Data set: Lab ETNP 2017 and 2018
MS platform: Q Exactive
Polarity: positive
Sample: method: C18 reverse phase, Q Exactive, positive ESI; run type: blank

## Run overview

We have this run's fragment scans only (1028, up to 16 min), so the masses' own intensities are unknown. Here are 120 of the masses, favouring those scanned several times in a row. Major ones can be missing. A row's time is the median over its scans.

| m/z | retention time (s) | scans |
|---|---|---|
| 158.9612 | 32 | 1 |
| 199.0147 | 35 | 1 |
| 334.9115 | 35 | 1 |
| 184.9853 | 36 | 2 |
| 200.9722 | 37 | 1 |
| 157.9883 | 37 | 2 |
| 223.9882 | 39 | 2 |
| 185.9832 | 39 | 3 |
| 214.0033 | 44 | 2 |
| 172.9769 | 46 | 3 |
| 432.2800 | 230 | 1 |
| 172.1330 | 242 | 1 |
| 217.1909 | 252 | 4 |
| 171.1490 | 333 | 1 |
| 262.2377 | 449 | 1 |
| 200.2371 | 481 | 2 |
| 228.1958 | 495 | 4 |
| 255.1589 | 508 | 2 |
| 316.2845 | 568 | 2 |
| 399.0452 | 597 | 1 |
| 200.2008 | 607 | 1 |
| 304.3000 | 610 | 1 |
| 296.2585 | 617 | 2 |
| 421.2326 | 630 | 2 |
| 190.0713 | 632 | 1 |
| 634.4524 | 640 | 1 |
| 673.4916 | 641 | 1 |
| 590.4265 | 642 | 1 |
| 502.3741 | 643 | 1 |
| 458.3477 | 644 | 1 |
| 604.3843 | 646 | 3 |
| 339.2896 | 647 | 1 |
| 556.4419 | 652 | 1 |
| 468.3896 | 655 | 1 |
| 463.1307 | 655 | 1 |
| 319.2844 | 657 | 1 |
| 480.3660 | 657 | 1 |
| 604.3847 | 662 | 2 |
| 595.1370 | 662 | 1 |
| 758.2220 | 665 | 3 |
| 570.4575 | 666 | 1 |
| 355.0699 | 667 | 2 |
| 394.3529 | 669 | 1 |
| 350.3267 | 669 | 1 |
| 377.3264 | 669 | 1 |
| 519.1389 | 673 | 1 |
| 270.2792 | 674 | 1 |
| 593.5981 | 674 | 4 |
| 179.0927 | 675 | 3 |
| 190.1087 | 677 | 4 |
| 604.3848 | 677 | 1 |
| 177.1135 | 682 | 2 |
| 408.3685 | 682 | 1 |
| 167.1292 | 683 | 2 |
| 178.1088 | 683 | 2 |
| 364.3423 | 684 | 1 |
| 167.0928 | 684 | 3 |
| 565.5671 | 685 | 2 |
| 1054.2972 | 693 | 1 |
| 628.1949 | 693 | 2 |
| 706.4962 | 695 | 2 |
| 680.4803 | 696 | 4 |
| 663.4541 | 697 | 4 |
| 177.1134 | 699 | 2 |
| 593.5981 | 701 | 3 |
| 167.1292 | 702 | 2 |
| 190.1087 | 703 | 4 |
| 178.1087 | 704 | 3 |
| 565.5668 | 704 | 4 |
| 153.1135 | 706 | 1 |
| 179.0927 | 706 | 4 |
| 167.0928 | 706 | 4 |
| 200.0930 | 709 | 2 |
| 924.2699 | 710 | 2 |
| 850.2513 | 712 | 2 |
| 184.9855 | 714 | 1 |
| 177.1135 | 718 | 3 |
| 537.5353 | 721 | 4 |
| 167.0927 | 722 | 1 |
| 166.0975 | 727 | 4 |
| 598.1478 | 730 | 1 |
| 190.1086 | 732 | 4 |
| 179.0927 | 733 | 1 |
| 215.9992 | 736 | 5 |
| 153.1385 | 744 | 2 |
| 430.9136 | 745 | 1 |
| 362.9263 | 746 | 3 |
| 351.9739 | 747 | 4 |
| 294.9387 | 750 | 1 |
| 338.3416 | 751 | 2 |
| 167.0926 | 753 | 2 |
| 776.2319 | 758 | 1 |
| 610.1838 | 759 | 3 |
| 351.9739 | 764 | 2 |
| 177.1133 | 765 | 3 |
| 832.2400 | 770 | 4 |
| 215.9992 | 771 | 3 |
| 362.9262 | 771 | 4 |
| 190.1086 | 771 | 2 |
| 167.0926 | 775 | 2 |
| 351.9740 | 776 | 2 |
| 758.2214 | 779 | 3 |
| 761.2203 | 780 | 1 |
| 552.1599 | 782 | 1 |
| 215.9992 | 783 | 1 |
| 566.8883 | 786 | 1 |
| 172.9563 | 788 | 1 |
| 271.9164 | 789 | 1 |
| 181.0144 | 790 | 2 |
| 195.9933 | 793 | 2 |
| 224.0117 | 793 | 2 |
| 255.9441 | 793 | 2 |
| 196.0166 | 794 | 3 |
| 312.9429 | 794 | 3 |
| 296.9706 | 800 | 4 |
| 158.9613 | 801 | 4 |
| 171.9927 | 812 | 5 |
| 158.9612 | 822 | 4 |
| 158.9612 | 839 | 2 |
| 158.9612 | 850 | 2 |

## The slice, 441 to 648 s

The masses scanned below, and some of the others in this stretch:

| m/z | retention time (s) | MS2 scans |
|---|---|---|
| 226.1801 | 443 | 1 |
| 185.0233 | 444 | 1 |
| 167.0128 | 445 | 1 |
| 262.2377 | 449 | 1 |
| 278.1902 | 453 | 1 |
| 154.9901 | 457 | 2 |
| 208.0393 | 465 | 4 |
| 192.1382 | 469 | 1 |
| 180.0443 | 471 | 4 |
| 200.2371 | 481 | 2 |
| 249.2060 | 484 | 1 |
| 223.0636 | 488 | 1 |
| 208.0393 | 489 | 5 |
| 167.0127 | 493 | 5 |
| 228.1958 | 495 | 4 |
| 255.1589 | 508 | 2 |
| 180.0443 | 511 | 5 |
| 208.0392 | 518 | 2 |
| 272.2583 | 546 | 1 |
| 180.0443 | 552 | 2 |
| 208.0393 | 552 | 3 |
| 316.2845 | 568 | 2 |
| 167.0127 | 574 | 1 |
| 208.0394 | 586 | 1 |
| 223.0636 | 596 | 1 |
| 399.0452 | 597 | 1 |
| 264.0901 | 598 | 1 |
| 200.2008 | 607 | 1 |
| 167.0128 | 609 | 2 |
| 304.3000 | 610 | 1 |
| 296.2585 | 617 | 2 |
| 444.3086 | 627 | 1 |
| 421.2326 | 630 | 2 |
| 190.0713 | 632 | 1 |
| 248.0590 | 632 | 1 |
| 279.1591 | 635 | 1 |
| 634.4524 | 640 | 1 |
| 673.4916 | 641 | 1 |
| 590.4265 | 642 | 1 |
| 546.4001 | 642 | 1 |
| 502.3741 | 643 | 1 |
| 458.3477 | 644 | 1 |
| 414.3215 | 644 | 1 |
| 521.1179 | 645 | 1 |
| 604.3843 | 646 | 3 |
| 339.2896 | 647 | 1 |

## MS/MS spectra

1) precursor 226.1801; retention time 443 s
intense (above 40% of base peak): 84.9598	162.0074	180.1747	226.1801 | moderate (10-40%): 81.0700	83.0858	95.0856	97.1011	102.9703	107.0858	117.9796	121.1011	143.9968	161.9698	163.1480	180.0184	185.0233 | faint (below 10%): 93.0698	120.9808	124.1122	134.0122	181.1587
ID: Ion formula probably C13H24NO2+. Much of the strong signal is not assigned to this ion.

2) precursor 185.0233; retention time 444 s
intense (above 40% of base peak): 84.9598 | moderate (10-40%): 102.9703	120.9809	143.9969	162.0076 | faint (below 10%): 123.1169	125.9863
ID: Probably not a sample metabolite as such: calcium adduct ion, CaC5H9N2O3+.

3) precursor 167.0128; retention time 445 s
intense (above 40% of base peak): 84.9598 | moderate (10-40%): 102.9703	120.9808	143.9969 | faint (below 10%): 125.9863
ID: Likely inorganic or metal-containing ion.

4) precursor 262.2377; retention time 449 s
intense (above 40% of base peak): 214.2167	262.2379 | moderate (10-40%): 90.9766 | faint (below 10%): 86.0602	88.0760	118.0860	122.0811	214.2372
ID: Ion formula probably C14H32NO3+.
Possible structures for C14H32NO3 [M]+ (probability): CCCCCCCCCC[N+](O)(CCO)CCO (in silico): 14%; none of these: 86%
Fragment ions: 262.2379 C14H32NO3+ (precursor); 214.2167 C13H28NO+ (CH4O2 lost); 122.0811 C4H12NO3+ (C10H20 lost); 118.0860 C5H12NO2+ (C9H20O lost); 88.0760 C4H10NO+ (C10H22O2 lost); 86.0602 C4H8NO+

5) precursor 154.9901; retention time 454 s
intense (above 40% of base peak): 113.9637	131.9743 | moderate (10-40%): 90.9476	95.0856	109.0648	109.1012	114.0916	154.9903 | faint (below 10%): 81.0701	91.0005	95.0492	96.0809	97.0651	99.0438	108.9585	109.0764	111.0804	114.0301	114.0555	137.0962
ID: Probably not a sample metabolite as such: iron adduct ion, FeC4H7N2O+.

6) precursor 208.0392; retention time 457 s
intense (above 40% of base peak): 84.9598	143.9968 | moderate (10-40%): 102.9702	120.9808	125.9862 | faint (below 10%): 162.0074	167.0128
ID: Probably not a sample metabolite as such: calcium adduct ion, CaC7H10N3O2+.

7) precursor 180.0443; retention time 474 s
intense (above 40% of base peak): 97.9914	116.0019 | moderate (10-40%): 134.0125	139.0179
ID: Probably not a sample metabolite as such: calcium adduct ion, CaC6H10N3O+.

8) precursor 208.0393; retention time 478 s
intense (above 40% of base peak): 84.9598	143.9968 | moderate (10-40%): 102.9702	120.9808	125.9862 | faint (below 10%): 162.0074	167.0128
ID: Probably not a sample metabolite as such: calcium adduct ion, CaC7H10N3O2+.

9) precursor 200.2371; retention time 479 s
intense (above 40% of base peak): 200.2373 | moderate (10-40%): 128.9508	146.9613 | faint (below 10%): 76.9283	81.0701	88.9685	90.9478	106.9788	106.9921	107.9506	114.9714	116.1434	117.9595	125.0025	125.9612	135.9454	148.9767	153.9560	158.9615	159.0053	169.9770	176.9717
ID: Ion formula probably C13H30N+. This spectrum alone may not be enough to confirm it.

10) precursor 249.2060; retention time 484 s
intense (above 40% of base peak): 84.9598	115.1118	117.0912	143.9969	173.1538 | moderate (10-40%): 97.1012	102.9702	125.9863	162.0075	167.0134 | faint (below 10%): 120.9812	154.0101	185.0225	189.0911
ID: Ion formula probably C13H29O4+. Much of the strong signal is not assigned to this ion.

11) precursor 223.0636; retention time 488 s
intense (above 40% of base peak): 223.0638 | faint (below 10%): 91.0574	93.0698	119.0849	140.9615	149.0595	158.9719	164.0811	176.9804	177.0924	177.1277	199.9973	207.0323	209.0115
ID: Ion formula probably C9H19S3+. A better scan would help confirm this.

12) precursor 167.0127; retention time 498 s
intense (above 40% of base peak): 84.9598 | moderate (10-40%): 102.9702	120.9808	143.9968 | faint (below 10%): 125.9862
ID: Likely inorganic or metal-containing ion.

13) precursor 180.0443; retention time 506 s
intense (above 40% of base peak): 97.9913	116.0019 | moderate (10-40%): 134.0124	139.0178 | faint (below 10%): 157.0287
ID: Probably not a sample metabolite as such: calcium adduct ion, CaC6H10N3O+.

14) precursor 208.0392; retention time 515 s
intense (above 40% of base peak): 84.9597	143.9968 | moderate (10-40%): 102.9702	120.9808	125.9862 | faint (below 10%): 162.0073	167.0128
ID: Probably not a sample metabolite as such: calcium adduct ion, CaC7H10N3O2+.

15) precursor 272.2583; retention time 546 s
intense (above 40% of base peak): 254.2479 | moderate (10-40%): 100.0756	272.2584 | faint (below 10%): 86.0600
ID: Ion C16H34NO2+, likely [M+H]+ of C16H33NO2; structure open.
Possible structures for C16H33NO2 [M+H]+ (probability): CCCCCCCCCCCCN1CCOC(O)C1 (in silico): 11%; none of these: 89%
Fragment ions: 272.2584 C16H34NO2+ (precursor); 254.2479 C16H32NO+ (H2O lost); 100.0756 C5H10NO+ (C11H24O lost); 86.0600 C4H8NO+ (C12H26O lost)

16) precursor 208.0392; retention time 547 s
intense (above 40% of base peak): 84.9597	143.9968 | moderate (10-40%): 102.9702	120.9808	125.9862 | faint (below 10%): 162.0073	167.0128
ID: Probably not a sample metabolite as such: calcium adduct ion, CaC7H10N3O2+.

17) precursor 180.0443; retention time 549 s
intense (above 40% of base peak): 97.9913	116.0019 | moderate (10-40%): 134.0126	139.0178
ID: Probably not a sample metabolite as such: calcium adduct ion, CaC6H10N3O+.

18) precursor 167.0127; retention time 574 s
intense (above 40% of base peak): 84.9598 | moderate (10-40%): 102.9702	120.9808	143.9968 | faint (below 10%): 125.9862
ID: Likely inorganic or metal-containing ion.

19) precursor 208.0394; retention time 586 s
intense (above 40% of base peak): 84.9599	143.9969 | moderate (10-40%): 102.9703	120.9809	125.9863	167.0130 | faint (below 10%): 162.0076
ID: Probably not a sample metabolite as such: calcium adduct ion, CaC7H10N3O2+.

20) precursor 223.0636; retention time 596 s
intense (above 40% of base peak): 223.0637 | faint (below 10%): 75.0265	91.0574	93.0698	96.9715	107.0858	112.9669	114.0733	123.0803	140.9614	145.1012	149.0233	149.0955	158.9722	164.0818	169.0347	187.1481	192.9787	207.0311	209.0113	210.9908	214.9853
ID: No formula scored well. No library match.

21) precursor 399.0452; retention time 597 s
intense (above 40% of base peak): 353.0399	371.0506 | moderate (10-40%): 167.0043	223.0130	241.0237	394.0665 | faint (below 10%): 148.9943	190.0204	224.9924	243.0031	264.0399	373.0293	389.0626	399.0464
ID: Losses from the precursor: CO to 371.0506, CH2O2 to 353.0399, C6H8O6 to 223.0130. Formula candidates: C10H15N4O11S+ 0.14. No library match.

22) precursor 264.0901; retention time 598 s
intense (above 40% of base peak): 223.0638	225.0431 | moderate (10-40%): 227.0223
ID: Likely siloxane background ion.

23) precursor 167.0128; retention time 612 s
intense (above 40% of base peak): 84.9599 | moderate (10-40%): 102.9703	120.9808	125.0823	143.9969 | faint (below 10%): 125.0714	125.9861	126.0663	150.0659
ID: Likely inorganic or metal-containing ion.

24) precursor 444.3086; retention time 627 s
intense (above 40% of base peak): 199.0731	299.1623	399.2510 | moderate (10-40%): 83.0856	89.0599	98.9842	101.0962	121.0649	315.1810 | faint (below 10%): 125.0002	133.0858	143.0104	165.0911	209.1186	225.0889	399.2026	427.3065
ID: Ion C20H47NO7P+, likely [M+NH4]+ of C20H43O7P; structure open.
Possible structures for C20H43O7P [M+NH4]+ (probability): CCCCCCOCCOP(=O)(OCCOCCCC)OCCOCCCC (in silico): 10%; none of these: 90%
Fragment ions: 399.2510 C18H40O7P+ (C2H7N lost); 299.1623 C12H28O6P+ (C8H19NO lost); 199.0731 C6H16O5P+; 165.0911 C10H13O2+; 143.0104 C2H8O5P+; 133.0858 C6H13O3+; 121.0649 C8H9O+; 101.0962 C6H13O+; 98.9842 H4O4P+; 89.0599 C4H9O2+; 83.0856 C6H11+

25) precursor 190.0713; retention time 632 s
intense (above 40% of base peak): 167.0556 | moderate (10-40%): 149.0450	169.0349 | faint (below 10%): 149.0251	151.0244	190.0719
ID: Likely siloxane background ion.

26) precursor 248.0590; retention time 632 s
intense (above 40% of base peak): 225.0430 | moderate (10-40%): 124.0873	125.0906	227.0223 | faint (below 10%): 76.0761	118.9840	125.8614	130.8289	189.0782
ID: Likely siloxane background ion.

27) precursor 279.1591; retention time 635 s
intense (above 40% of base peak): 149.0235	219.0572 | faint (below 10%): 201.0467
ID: [M+H]+ of C16H22O4; probably Dibutyl phthalate, CCCCOC(=O)c1ccccc1C(=O)OCCCC or a near isomer. Likely class: Benzene and substituted derivatives.
Fragment ions: 149.0235 C8H5O3+ (C8H18O lost)

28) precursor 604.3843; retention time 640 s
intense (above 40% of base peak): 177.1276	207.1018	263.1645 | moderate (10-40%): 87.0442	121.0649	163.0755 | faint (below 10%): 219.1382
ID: Likely Cc1cc(CCC(=O)OCCOCCOCCOC(=O)CCc2cc(C)c(O)c(C(C)(C)C)c2)cc(C(C)(C)C)c1O (C34H50O8, [M+NH4]+).
Possible structures for C34H50O8 [M+NH4]+ (probability): Cc1cc(CCC(=O)OCCOCCOCCOC(=O)CCc2cc(C)c(O)c(C(C)(C)C)c2)cc(C(C)(C)C)c1O: 85%; none of these: 15%
Fragment ions: 263.1645 C16H23O3+; 219.1382 C14H19O2+; 207.1018 C12H15O3+; 177.1276 C12H17O+; 163.0755 C10H11O2+; 121.0649 C8H9O+; 87.0442 C4H7O2+

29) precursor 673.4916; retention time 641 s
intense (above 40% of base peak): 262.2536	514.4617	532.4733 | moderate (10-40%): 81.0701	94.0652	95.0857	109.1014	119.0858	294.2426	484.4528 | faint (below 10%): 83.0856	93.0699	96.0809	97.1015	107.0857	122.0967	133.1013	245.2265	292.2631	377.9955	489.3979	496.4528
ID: Likely the lipid PE-Cer 34:3;O3 (C36H69N2O7P, [M+H]+).
Fragment ions: 532.4733 C34H62NO3+ (C2H8NO4P lost); 514.4617 C34H60NO2+; 496.4528 C34H58NO+; 484.4528 C33H58NO+; 294.2426 C18H32NO2+; 292.2631 C19H34NO+; 262.2536 C18H32N+; 245.2265 C18H29+; 133.1013 C10H13+; 122.0967 C8H12N+; 119.0858 C9H11+; 109.1014 C8H13+; 107.0857 C8H11+; 97.1015 C7H13+; 96.0809 C6H10N+; 95.0857 C7H11+; 94.0652 C6H8N+; 93.0699 C7H9+; 83.0856 C6H11+; 81.0701 C6H9+

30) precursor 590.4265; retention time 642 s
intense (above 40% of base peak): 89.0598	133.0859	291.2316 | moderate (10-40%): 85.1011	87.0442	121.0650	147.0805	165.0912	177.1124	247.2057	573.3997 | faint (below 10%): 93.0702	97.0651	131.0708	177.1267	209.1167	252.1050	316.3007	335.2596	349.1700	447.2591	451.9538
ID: [M+NH4]+ of C31H56O9; a weak lead is CCCCCCCCCc1ccc(OCCOCCOCCOCCOCCOCCOCCOCCO)cc1 or something close to it. Likely class: Phenol ethers.
Possible structures for C31H56O9 [M+NH4]+ (probability): CCCCCCCCCc1ccc(OCCOCCOCCOCCOCCOCCOCCOCCO)cc1: 30%; CCCCCCC(C)(C)c1ccc(OCCOCCOCCOCCOCCOCCOCCOCCO)cc1: 20%; none of these: 50%
Fragment ions: 573.3997 C31H57O9+ (NH3 lost); 447.2591 C22H39O9+ (C9H21N lost); 316.3007 C22H38N+; 291.2316 C19H31O2+; 247.2057 C17H27O+; 209.1167 C12H17O3+; 177.1267 C12H17O+; 165.0912 C10H13O2+; 147.0805 C10H11O+; 131.0708 C6H11O3+; 121.0650 C8H9O+; 93.0702 C7H9+; 87.0442 C4H7O2+; 85.1011 C6H13+

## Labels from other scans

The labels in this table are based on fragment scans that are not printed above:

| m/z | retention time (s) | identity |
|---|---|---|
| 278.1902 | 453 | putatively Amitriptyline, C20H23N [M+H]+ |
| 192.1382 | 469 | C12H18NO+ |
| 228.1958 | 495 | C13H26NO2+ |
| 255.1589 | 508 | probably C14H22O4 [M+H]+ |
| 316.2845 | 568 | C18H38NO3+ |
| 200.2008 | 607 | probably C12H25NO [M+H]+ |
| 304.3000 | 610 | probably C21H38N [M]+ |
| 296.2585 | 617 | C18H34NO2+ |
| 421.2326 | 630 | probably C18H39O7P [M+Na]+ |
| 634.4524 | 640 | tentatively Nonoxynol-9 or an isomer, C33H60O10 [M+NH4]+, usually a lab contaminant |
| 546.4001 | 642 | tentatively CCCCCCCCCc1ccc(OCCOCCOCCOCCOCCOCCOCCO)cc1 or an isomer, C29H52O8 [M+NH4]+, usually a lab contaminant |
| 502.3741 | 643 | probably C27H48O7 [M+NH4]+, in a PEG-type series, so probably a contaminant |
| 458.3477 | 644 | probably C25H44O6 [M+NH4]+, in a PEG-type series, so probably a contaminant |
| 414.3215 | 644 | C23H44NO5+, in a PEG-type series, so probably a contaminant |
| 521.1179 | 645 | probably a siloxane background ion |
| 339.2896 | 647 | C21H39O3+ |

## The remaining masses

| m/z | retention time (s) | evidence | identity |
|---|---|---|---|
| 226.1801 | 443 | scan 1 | tentatively C13H24NO2+ (the spectrum may be mixed) |
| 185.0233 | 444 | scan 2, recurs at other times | probably a calcium adduct ion (perhaps background, or a peak's tail) |
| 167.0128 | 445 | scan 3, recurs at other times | probably an inorganic or metal-containing ion (perhaps background, or a peak's tail) |
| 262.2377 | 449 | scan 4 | tentatively C14H32NO3+ |
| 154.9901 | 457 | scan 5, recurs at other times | probably an iron adduct ion (perhaps background, or a peak's tail) |
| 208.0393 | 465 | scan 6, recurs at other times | probably a calcium adduct ion (perhaps background, or a peak's tail) |
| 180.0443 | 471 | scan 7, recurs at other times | probably a calcium adduct ion (perhaps background, or a peak's tail) |
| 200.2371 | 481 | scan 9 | tentatively C13H30N+ |
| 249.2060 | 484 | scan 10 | tentatively C13H29O4+ (the spectrum may be mixed) |
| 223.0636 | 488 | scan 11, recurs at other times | tentatively C9H19S3+ (perhaps background, or a peak's tail) |
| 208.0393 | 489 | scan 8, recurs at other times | probably a calcium adduct ion (perhaps background, or a peak's tail) |
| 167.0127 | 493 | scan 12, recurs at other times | probably an inorganic or metal-containing ion (perhaps background, or a peak's tail) |
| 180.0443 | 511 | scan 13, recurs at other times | probably a calcium adduct ion (perhaps background, or a peak's tail) |
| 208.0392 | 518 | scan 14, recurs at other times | probably a calcium adduct ion (perhaps background, or a peak's tail) |
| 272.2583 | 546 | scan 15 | probably C16H33NO2 [M+H]+ |
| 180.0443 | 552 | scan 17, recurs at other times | probably a calcium adduct ion (perhaps background, or a peak's tail) |
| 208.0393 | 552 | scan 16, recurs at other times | probably a calcium adduct ion (perhaps background, or a peak's tail) |
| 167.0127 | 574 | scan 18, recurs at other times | probably an inorganic or metal-containing ion (perhaps background, or a peak's tail) |
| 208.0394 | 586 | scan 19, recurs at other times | probably a calcium adduct ion (perhaps background, or a peak's tail) |
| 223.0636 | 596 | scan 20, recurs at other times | unassigned (perhaps background, or a peak's tail) |
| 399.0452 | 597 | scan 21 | unassigned |
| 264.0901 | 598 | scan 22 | probably a siloxane background ion |
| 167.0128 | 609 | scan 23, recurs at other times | probably an inorganic or metal-containing ion (perhaps background, or a peak's tail) |
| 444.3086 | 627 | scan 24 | probably C20H43O7P [M+NH4]+ |
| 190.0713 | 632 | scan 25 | probably a siloxane background ion |
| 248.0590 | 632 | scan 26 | probably a siloxane background ion |
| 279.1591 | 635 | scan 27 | likely Dibutyl phthalate or an isomer, C16H22O4 [M+H]+, usually a lab contaminant |
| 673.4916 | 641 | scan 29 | likely PE-Cer 34:3;O3, C36H69N2O7P [M+H]+ |
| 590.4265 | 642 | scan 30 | tentatively CCCCCCCCCc1ccc(OCCOCCOCCOCCOCCOCCOCCOCCO)cc1 or an isomer, C31H56O9 [M+NH4]+, usually a lab contaminant |
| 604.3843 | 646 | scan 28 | likely Cc1cc(CCC(=O)OCCOCCOCCOC(=O)CCc2cc(C)c(O)c(C(C)(C)C)c2)cc(C(C)(C)C)c1O, C34H50O8 [M+NH4]+, usually a lab contaminant |